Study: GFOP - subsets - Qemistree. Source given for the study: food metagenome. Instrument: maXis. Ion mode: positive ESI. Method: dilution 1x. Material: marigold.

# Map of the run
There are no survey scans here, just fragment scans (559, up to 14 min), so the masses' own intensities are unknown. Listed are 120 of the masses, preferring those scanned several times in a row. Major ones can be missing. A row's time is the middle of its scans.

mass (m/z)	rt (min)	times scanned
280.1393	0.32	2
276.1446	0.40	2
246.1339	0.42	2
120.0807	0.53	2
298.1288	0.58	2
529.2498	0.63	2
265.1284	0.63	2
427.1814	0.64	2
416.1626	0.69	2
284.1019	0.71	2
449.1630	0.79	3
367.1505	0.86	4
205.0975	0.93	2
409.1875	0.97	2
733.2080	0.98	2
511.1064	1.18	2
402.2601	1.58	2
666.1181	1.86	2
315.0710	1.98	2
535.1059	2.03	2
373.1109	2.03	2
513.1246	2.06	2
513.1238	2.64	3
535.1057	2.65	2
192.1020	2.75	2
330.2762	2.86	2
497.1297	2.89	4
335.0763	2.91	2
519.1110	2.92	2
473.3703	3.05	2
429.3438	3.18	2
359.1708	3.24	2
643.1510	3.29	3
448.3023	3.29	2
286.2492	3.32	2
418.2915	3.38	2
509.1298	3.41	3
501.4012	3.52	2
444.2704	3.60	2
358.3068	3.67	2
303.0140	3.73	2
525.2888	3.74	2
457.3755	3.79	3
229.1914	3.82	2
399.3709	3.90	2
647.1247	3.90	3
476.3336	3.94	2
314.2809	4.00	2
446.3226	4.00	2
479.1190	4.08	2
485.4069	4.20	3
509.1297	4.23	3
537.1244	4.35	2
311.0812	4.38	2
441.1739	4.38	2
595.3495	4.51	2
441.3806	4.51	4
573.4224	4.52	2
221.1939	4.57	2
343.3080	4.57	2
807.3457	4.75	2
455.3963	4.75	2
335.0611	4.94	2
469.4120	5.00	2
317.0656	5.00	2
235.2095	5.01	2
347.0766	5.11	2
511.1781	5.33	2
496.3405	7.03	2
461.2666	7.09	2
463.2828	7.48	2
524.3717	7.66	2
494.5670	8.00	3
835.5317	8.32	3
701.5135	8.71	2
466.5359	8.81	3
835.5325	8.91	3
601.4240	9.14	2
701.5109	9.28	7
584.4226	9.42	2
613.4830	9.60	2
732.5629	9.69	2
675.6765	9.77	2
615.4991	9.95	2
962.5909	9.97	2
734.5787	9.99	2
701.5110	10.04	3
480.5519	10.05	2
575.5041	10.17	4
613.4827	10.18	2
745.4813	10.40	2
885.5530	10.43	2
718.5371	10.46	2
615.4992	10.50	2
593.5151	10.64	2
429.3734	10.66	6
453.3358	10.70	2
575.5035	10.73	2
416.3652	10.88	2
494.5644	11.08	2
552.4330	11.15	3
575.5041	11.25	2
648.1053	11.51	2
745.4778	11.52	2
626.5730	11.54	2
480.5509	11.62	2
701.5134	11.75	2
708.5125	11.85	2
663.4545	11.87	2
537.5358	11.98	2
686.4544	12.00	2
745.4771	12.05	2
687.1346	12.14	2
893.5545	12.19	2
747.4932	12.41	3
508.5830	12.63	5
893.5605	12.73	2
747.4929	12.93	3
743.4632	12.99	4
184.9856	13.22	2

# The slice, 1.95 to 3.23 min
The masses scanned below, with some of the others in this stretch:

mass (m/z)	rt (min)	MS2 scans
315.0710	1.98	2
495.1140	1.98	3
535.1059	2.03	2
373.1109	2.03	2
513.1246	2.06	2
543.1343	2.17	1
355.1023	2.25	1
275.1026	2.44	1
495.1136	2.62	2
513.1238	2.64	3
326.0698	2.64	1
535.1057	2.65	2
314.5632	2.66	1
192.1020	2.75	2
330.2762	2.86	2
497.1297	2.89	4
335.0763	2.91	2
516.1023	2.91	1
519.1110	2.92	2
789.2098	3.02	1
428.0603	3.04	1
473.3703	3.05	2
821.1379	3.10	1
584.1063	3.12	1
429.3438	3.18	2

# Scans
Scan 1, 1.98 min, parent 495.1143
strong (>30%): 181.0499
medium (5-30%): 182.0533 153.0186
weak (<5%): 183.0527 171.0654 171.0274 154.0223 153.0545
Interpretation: Composition C22H23O13+; not identified further. (p = 0.98).
Peak formulas, by exact mass: 181.0499 = C9H9O4+; 153.0186 = C7H5O4+

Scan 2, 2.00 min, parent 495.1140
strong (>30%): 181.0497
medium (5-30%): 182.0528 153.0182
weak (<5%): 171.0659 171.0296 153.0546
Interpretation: Composition C22H23O13+; not identified further. (p = 0.98).
Peak formulas, by exact mass: 181.0497 = C9H9O4+; 153.0182 = C7H5O4+

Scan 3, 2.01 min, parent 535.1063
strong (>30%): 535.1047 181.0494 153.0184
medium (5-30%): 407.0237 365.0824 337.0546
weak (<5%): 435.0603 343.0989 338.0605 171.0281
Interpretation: Likely formula C22H24O14 ([M+Na]+, ion C22H24NaO14+). (p = 0.96). Class: Tannins.
Peak formulas, by exact mass: 535.1047 = precursor; 407.0237 = C17H11O12+; 337.0546 = C15H13O9+; 181.0494 = C9H9O4+; 171.0281 = C7H7O5+; 153.0184 = C7H5O4+
Ranked candidates for C22H24O14 [M+Na]+: COc1cc(C(=O)OC2OC(COC(=O)c3cc(O)c(O)c(O)c3)C(O)C(O)C2O)cc(OC)c1O (in silico), p=0.14; COc1cc(C(=O)OCC2OC(OC(=O)c3cc(O)c(O)c(O)c3)C(O)C(O)C2O)cc(OC)c1O, p=0.04; COc1cc(C(=O)OCC2OC(O)C(O)C(OC(=O)c3cc(O)c(O)c(O)c3)C2O)cc(OC)c1O (in silico), p=0.03; none of these, p=0.79

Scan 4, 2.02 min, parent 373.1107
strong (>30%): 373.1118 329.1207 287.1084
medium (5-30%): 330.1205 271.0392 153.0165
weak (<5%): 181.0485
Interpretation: Precursor loses CO2 to 329.1207. Ranked ion formulas (unconfirmed): C20H19ClFN2O2+, score 0.31.

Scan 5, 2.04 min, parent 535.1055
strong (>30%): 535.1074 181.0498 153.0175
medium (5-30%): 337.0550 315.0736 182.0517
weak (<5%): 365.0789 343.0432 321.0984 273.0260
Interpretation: Likely formula C22H24O14 ([M+Na]+, ion C22H24NaO14+). (p = 0.97).
Peak formulas, by exact mass: 535.1074 = precursor; 343.0432 = C15H12NaO8+; 337.0550 = C15H13O9+; 181.0498 = C9H9O4+; 153.0175 = C7H5O4+
Ranked candidates for C22H24O14 [M+Na]+: COc1cc(C(=O)OC2OC(COC(=O)c3cc(O)c(O)c(O)c3)C(O)C(O)C2O)cc(OC)c1O (in silico), p=0.14; COc1cc(C(=O)OCC2OC(OC(=O)c3cc(O)c(O)c(O)c3)C(O)C(O)C2O)cc(OC)c1O, p=0.04; COc1cc(C(=O)OCC2OC(O)C(O)C(OC(=O)c3cc(O)c(O)c(O)c3)C2O)cc(OC)c1O (in silico), p=0.03; none of these, p=0.79

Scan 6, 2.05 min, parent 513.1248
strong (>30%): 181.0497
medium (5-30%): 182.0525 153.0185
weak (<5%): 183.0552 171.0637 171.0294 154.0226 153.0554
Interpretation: Elutes with scan 3, and together they fit one molecule, C22H24O14, as [M+Na]+ there and [M+H]+ here. So this ion is probably C22H25O14+.
Peak formulas, by exact mass: 181.0497 = C9H9O4+; 153.0185 = C7H5O4+

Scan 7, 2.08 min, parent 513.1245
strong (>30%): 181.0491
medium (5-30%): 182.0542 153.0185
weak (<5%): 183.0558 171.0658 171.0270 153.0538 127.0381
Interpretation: Appears at about the same time as scan 3, and together they fit one molecule, C22H24O14, as [M+Na]+ there and [M+H]+ here. The ion is then C22H25O14+.
Peak formulas, by exact mass: 181.0491 = C9H9O4+; 153.0185 = C7H5O4+

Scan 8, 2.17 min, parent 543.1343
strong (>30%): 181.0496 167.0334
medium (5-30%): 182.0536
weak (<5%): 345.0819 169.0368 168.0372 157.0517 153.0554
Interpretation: Ranked ion formulas (unconfirmed): C17H28N4O14P+, score 0.22.

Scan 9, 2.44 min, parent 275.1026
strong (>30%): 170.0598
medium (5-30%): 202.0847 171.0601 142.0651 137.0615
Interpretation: Likely formula C14H14N2O4 ([M+H]+, ion C14H15N2O4+). (p = 0.98).
Peak formulas, by exact mass: 170.0598 = C11H8NO+; 142.0651 = C10H8N+
Ranked candidates for C14H14N2O4 [M+H]+: COC(=O)C1NC(C(=O)O)Cc2c1[nH]c1ccccc21 (in silico), p=0.19; none of these, p=0.81

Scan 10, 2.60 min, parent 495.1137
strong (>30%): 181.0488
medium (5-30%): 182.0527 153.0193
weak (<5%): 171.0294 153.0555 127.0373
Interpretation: Composition C22H23O13+; not identified further. (p = 0.98).
Peak formulas, by exact mass: 181.0488 = C9H9O4+

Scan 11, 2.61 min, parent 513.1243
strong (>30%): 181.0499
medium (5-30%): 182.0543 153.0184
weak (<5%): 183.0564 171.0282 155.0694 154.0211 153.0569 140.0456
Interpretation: Composition C22H25O14+; not identified further. (p = 0.99).
Peak formulas, by exact mass: 181.0499 = C9H9O4+; 153.0184 = C7H5O4+

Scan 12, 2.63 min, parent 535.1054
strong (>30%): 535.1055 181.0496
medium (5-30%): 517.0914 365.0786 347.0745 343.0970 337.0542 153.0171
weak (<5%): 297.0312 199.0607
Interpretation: Likely formula C22H24O14 ([M+Na]+, ion C22H24NaO14+). Another ion of the same compound would help confirm this. (p = 0.91).
Peak formulas, by exact mass: 535.1055 = precursor; 347.0745 = C15H16NaO8+; 337.0542 = C15H13O9+; 199.0607 = C9H11O5+; 181.0496 = C9H9O4+

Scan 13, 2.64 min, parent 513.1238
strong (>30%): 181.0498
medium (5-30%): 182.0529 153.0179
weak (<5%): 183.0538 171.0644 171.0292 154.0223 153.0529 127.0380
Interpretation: Appears at about the same time as scan 12, and together they fit one molecule, C22H24O14, as [M+Na]+ there and [M+H]+ here. So this ion is probably C22H25O14+.
Peak formulas, by exact mass: 181.0498 = C9H9O4+; 153.0179 = C7H5O4+

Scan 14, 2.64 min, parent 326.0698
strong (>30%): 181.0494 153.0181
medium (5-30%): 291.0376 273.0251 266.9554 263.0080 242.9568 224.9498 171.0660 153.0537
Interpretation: Fragments with one fitting formula: 171.0660 C9H7N4+.

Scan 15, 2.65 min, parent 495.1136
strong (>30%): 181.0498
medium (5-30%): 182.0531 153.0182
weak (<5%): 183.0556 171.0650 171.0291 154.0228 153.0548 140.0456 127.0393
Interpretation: Composition C22H23O13+; not identified further. (p = 0.98).
Peak formulas, by exact mass: 181.0498 = C9H9O4+; 153.0182 = C7H5O4+

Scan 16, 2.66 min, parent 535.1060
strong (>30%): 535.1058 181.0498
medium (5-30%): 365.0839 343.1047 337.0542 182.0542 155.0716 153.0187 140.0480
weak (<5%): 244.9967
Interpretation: Likely formula C22H24O14 ([M+Na]+, ion C22H24NaO14+). (p = 0.96).
Peak formulas, by exact mass: 535.1058 = precursor; 365.0839 = C15H18NaO9+; 337.0542 = C15H13O9+; 181.0498 = C9H9O4+; 153.0187 = C7H5O4+
Ranked candidates for C22H24O14 [M+Na]+: COc1cc(C(=O)OC2OC(COC(=O)c3cc(O)c(O)c(O)c3)C(O)C(O)C2O)cc(OC)c1O (in silico), p=0.14; COc1cc(C(=O)OCC2OC(OC(=O)c3cc(O)c(O)c(O)c3)C(O)C(O)C2O)cc(OC)c1O, p=0.04; COc1cc(C(=O)OCC2OC(O)C(O)C(OC(=O)c3cc(O)c(O)c(O)c3)C2O)cc(OC)c1O (in silico), p=0.03; none of these, p=0.79

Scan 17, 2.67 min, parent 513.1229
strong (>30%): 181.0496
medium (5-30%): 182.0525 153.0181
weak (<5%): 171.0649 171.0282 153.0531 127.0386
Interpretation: Elutes with scan 12, and the two masses fit one molecule, C22H24O14, as [M+Na]+ there and [M+H]+ here. That would make the ion C22H25O14+.
Peak formulas, by exact mass: 181.0496 = C9H9O4+; 153.0181 = C7H5O4+

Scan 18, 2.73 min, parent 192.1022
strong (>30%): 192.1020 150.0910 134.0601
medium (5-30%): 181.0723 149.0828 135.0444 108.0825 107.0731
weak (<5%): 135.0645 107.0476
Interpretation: Composition C11H14NO2+; not identified further. (p = 1.00).
Peak formulas, by exact mass: 192.1020 = precursor; 150.0910 = C9H12NO+ (C2H2O lost); 149.0828 = C9H11NO+•; 135.0444 = C8H7O2+ (C3H7N lost); 134.0601 = C8H8NO+ (C3H6O lost); 107.0731 = C7H9N+•

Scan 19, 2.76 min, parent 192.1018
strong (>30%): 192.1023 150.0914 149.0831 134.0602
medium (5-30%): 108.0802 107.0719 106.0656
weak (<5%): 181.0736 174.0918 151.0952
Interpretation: Composition C11H14NO2+; not identified further. (p = 1.00).
Peak formulas, by exact mass: 192.1023 = precursor; 174.0918 = C11H12NO+ (H2O lost); 150.0914 = C9H12NO+ (C2H2O lost); 149.0831 = C9H11NO+•; 134.0602 = C8H8NO+ (C3H6O lost); 108.0802 = C7H10N+ (C4H4O2 lost); 107.0719 = C7H9N+•; 106.0656 = C7H8N+ (C4H6O2 lost)

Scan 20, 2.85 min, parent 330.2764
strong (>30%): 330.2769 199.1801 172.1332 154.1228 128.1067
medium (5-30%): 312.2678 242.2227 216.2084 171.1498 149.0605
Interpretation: Ranked ion formulas (unconfirmed): C17H36N3O3+, score 0.55. The first would be C17H35N3O3 as [M+H]+. Under C17H36N3O3+: fragment formulas: 242.2227 C13H28N3O+, 199.1801 C11H23N2O+, 172.1332 C9H18NO2+, 171.1498 C9H19N2O+, 154.1228 C9H16NO+, 149.0605 C9H9O2+, 128.1067 C7H14NO+.

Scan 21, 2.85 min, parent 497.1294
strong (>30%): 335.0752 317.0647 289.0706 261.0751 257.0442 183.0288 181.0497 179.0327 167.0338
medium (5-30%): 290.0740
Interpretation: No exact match. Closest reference: Taxifolin-3-glucoside, O=C1c2c(O)cc(O)cc2OC(c2ccc(O)c(O)c2)C1OC1OC(CO)C(O)C(O)C1O ([M+H]+ 467.1184), shifted by +30.0106 (+CH2O). That gives C22H24O13 ([M+H]+). The formula is firmer than the structure.
Peak formulas, by exact mass: 335.0752 = C16H15O8+; 317.0647 = C16H13O7+; 289.0706 = C15H13O6+; 261.0751 = C14H13O5+; 183.0288 = C8H7O5+; 181.0497 = C9H9O4+; 167.0338 = C8H7O4+

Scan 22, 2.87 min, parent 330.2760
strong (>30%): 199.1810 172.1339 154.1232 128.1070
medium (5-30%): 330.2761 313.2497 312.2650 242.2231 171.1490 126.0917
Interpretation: Precursor loses NH3 to 313.2497, H2O to 312.2650. Fragments with one fitting formula: 171.1490 C9H19N2O+, 128.1070 C7H14NO+, 126.0917 C7H12NO+.

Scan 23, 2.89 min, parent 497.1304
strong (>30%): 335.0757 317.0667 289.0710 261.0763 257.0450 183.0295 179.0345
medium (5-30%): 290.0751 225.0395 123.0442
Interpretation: Likely formula C22H24O13 ([M+H]+, ion C22H25O13+). (p = 1.00).
Peak formulas, by exact mass: 335.0757 = C16H15O8+; 289.0710 = C15H13O6+; 261.0763 = C14H13O5+; 257.0450 = C14H9O5+; 225.0395 = C10H9O6+; 183.0295 = C8H7O5+; 179.0345 = C9H7O4+; 123.0442 = C7H7O2+

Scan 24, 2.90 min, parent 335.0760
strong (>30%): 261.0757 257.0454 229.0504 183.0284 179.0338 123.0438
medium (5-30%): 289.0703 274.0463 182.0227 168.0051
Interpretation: Composition C16H15O8+; not identified further. (p = 1.00).
Peak formulas, by exact mass: 289.0703 = C15H13O6+ (CH2O2 lost); 274.0463 = C14H10O6+•; 261.0757 = C14H13O5+ (C2H2O3 lost); 183.0284 = C8H7O5+; 179.0338 = C9H7O4+; 168.0051 = C7H4O5+•; 123.0438 = C7H7O2+

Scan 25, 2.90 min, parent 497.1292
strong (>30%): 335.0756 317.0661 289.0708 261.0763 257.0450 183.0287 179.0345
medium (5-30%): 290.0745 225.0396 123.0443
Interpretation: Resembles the [M+H]+ spectrum of Taxifolin-3-glucoside (O=C1c2c(O)cc(O)cc2OC(c2ccc(O)c(O)c2)C1OC1OC(CO)C(O)C(O)C1O, m/z 467.1184); the precursor differs by +CH2O. Likely C22H24O13, observed as [M+H]+. The scaffold is a hypothesis.
Peak formulas, by exact mass: 335.0756 = C16H15O8+; 317.0661 = C16H13O7+; 289.0708 = C15H13O6+; 261.0763 = C14H13O5+; 225.0396 = C10H9O6+; 183.0287 = C8H7O5+; 179.0345 = C9H7O4+; 123.0443 = C7H7O2+

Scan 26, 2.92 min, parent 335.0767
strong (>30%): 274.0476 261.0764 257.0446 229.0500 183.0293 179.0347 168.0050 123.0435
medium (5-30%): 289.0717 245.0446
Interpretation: Composition C16H15O8+; not identified further. (p = 1.00).
Peak formulas, by exact mass: 274.0476 = C14H10O6+•; 261.0764 = C14H13O5+ (C2H2O3 lost); 257.0446 = C14H9O5+ (C2H6O3 lost); 245.0446 = C13H9O5+ (C3H6O3 lost); 229.0500 = C13H9O4+; 183.0293 = C8H7O5+; 179.0347 = C9H7O4+; 168.0050 = C7H4O5+•; 123.0435 = C7H7O2+

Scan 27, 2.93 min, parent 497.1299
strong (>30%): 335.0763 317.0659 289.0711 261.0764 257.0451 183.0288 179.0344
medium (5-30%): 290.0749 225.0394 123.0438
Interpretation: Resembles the [M+H]+ spectrum of Taxifolin-3-glucoside (O=C1c2c(O)cc(O)cc2OC(c2ccc(O)c(O)c2)C1OC1OC(CO)C(O)C(O)C1O, m/z 467.1184); the precursor differs by +CH2O. Ion C22H25O13+, neutral C22H24O13. The scaffold is a hypothesis.
Peak formulas, by exact mass: 335.0763 = C16H15O8+; 317.0659 = C16H13O7+; 289.0711 = C15H13O6+; 261.0764 = C14H13O5+; 225.0394 = C10H9O6+; 183.0288 = C8H7O5+; 179.0344 = C9H7O4+; 123.0438 = C7H7O2+

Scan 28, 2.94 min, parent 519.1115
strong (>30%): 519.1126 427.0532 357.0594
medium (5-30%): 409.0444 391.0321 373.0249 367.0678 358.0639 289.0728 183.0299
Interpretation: Elutes with scan 21, and the two masses fit one molecule, C22H24O13, as [M+H]+ there and [M+Na]+ here. The ion is then C22H24NaO13+.

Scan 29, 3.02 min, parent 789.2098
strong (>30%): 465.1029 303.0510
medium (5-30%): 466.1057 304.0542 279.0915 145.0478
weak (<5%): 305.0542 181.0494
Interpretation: Composition C33H41O22+; not identified further.

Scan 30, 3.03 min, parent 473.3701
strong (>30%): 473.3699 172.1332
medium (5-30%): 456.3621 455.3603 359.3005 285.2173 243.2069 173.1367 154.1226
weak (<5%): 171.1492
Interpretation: Likely formula C24H48N4O5 ([M+H]+, ion C24H49N4O5+). (p = 0.91).
Peak formulas, by exact mass: 473.3699 = precursor; 455.3603 = C24H47N4O4+ (H2O lost); 359.3005 = C18H39N4O3+; 285.2173 = C15H29N2O3+; 243.2069 = C13H27N2O2+; 172.1332 = C9H18NO2+; 171.1492 = C9H19N2O+; 154.1226 = C9H16NO+

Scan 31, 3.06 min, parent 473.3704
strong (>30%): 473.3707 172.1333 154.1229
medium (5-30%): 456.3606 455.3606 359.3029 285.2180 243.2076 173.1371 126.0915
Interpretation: Likely formula C24H48N4O5 ([M+H]+, ion C24H49N4O5+). (p = 0.91).
Peak formulas, by exact mass: 473.3707 = precursor; 285.2180 = C15H29N2O3+; 172.1333 = C9H18NO2+; 154.1229 = C9H16NO+; 126.0915 = C7H12NO+

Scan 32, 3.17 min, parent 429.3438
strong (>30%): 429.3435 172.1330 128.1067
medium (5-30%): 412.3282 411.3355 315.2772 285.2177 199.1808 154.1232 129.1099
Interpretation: Ranked ion formulas (unconfirmed): C22H45N4O4+, score 0.58. The first would be C22H44N4O4 as [M+H]+. Under C22H45N4O4+: peaks explained: 285.2177 C15H29N2O3+, 199.1808 C11H23N2O+, 172.1330 C9H18NO2+, 154.1232 C9H16NO+, 128.1067 C7H14NO+.

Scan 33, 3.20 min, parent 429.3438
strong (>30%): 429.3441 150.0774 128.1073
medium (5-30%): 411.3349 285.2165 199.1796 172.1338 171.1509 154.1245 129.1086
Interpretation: Fragments with one fitting formula: 150.0774 C6H8N5+, 128.1073 C7H14NO+.

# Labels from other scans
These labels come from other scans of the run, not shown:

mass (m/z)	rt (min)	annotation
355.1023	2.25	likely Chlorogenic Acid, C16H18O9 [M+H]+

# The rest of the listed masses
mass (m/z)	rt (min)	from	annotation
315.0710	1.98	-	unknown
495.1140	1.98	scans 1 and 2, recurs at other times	C22H23O13+ (perhaps background, or a peak's tail)
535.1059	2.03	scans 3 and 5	probably C22H24O14 [M+Na]+
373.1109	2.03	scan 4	unknown
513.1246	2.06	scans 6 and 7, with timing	probably [M+H]+ of the molecule that gives 535.1059 (C22H24O14)
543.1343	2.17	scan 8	unknown
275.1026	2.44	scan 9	probably C14H14N2O4 [M+H]+
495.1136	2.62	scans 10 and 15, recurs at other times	C22H23O13+ (perhaps background, or a peak's tail)
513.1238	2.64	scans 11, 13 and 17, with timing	probably [M+H]+ of the molecule that gives 535.1057 (C22H24O14)
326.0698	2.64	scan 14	unknown
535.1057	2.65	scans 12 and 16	probably C22H24O14 [M+Na]+
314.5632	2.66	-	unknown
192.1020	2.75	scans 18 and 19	C11H14NO2+
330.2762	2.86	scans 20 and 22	unknown
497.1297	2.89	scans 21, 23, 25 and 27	probably C22H24O13 [M+H]+
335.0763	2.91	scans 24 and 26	C16H15O8+
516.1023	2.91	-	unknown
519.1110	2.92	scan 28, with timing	probably [M+Na]+ of the molecule that gives 497.1297 (C22H24O13)
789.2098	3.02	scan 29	probably C33H41O22+
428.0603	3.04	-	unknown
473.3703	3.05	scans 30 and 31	probably C24H48N4O5 [M+H]+
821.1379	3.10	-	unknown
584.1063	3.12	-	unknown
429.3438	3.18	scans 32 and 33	unknown

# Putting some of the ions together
- At 2.03 min, 2 masses probably come from one molecule, C22H24O14: 535.1059 [M+Na]+ and 513.1246 [M+H]+.
- At 2.65 min, 2 masses probably come from one molecule, C22H24O14: 535.1057 [M+Na]+ and 513.1238 [M+H]+.
- At 2.89 min, 2 masses probably come from one molecule, C22H24O13: 497.1297 [M+H]+ and 519.1110 [M+Na]+.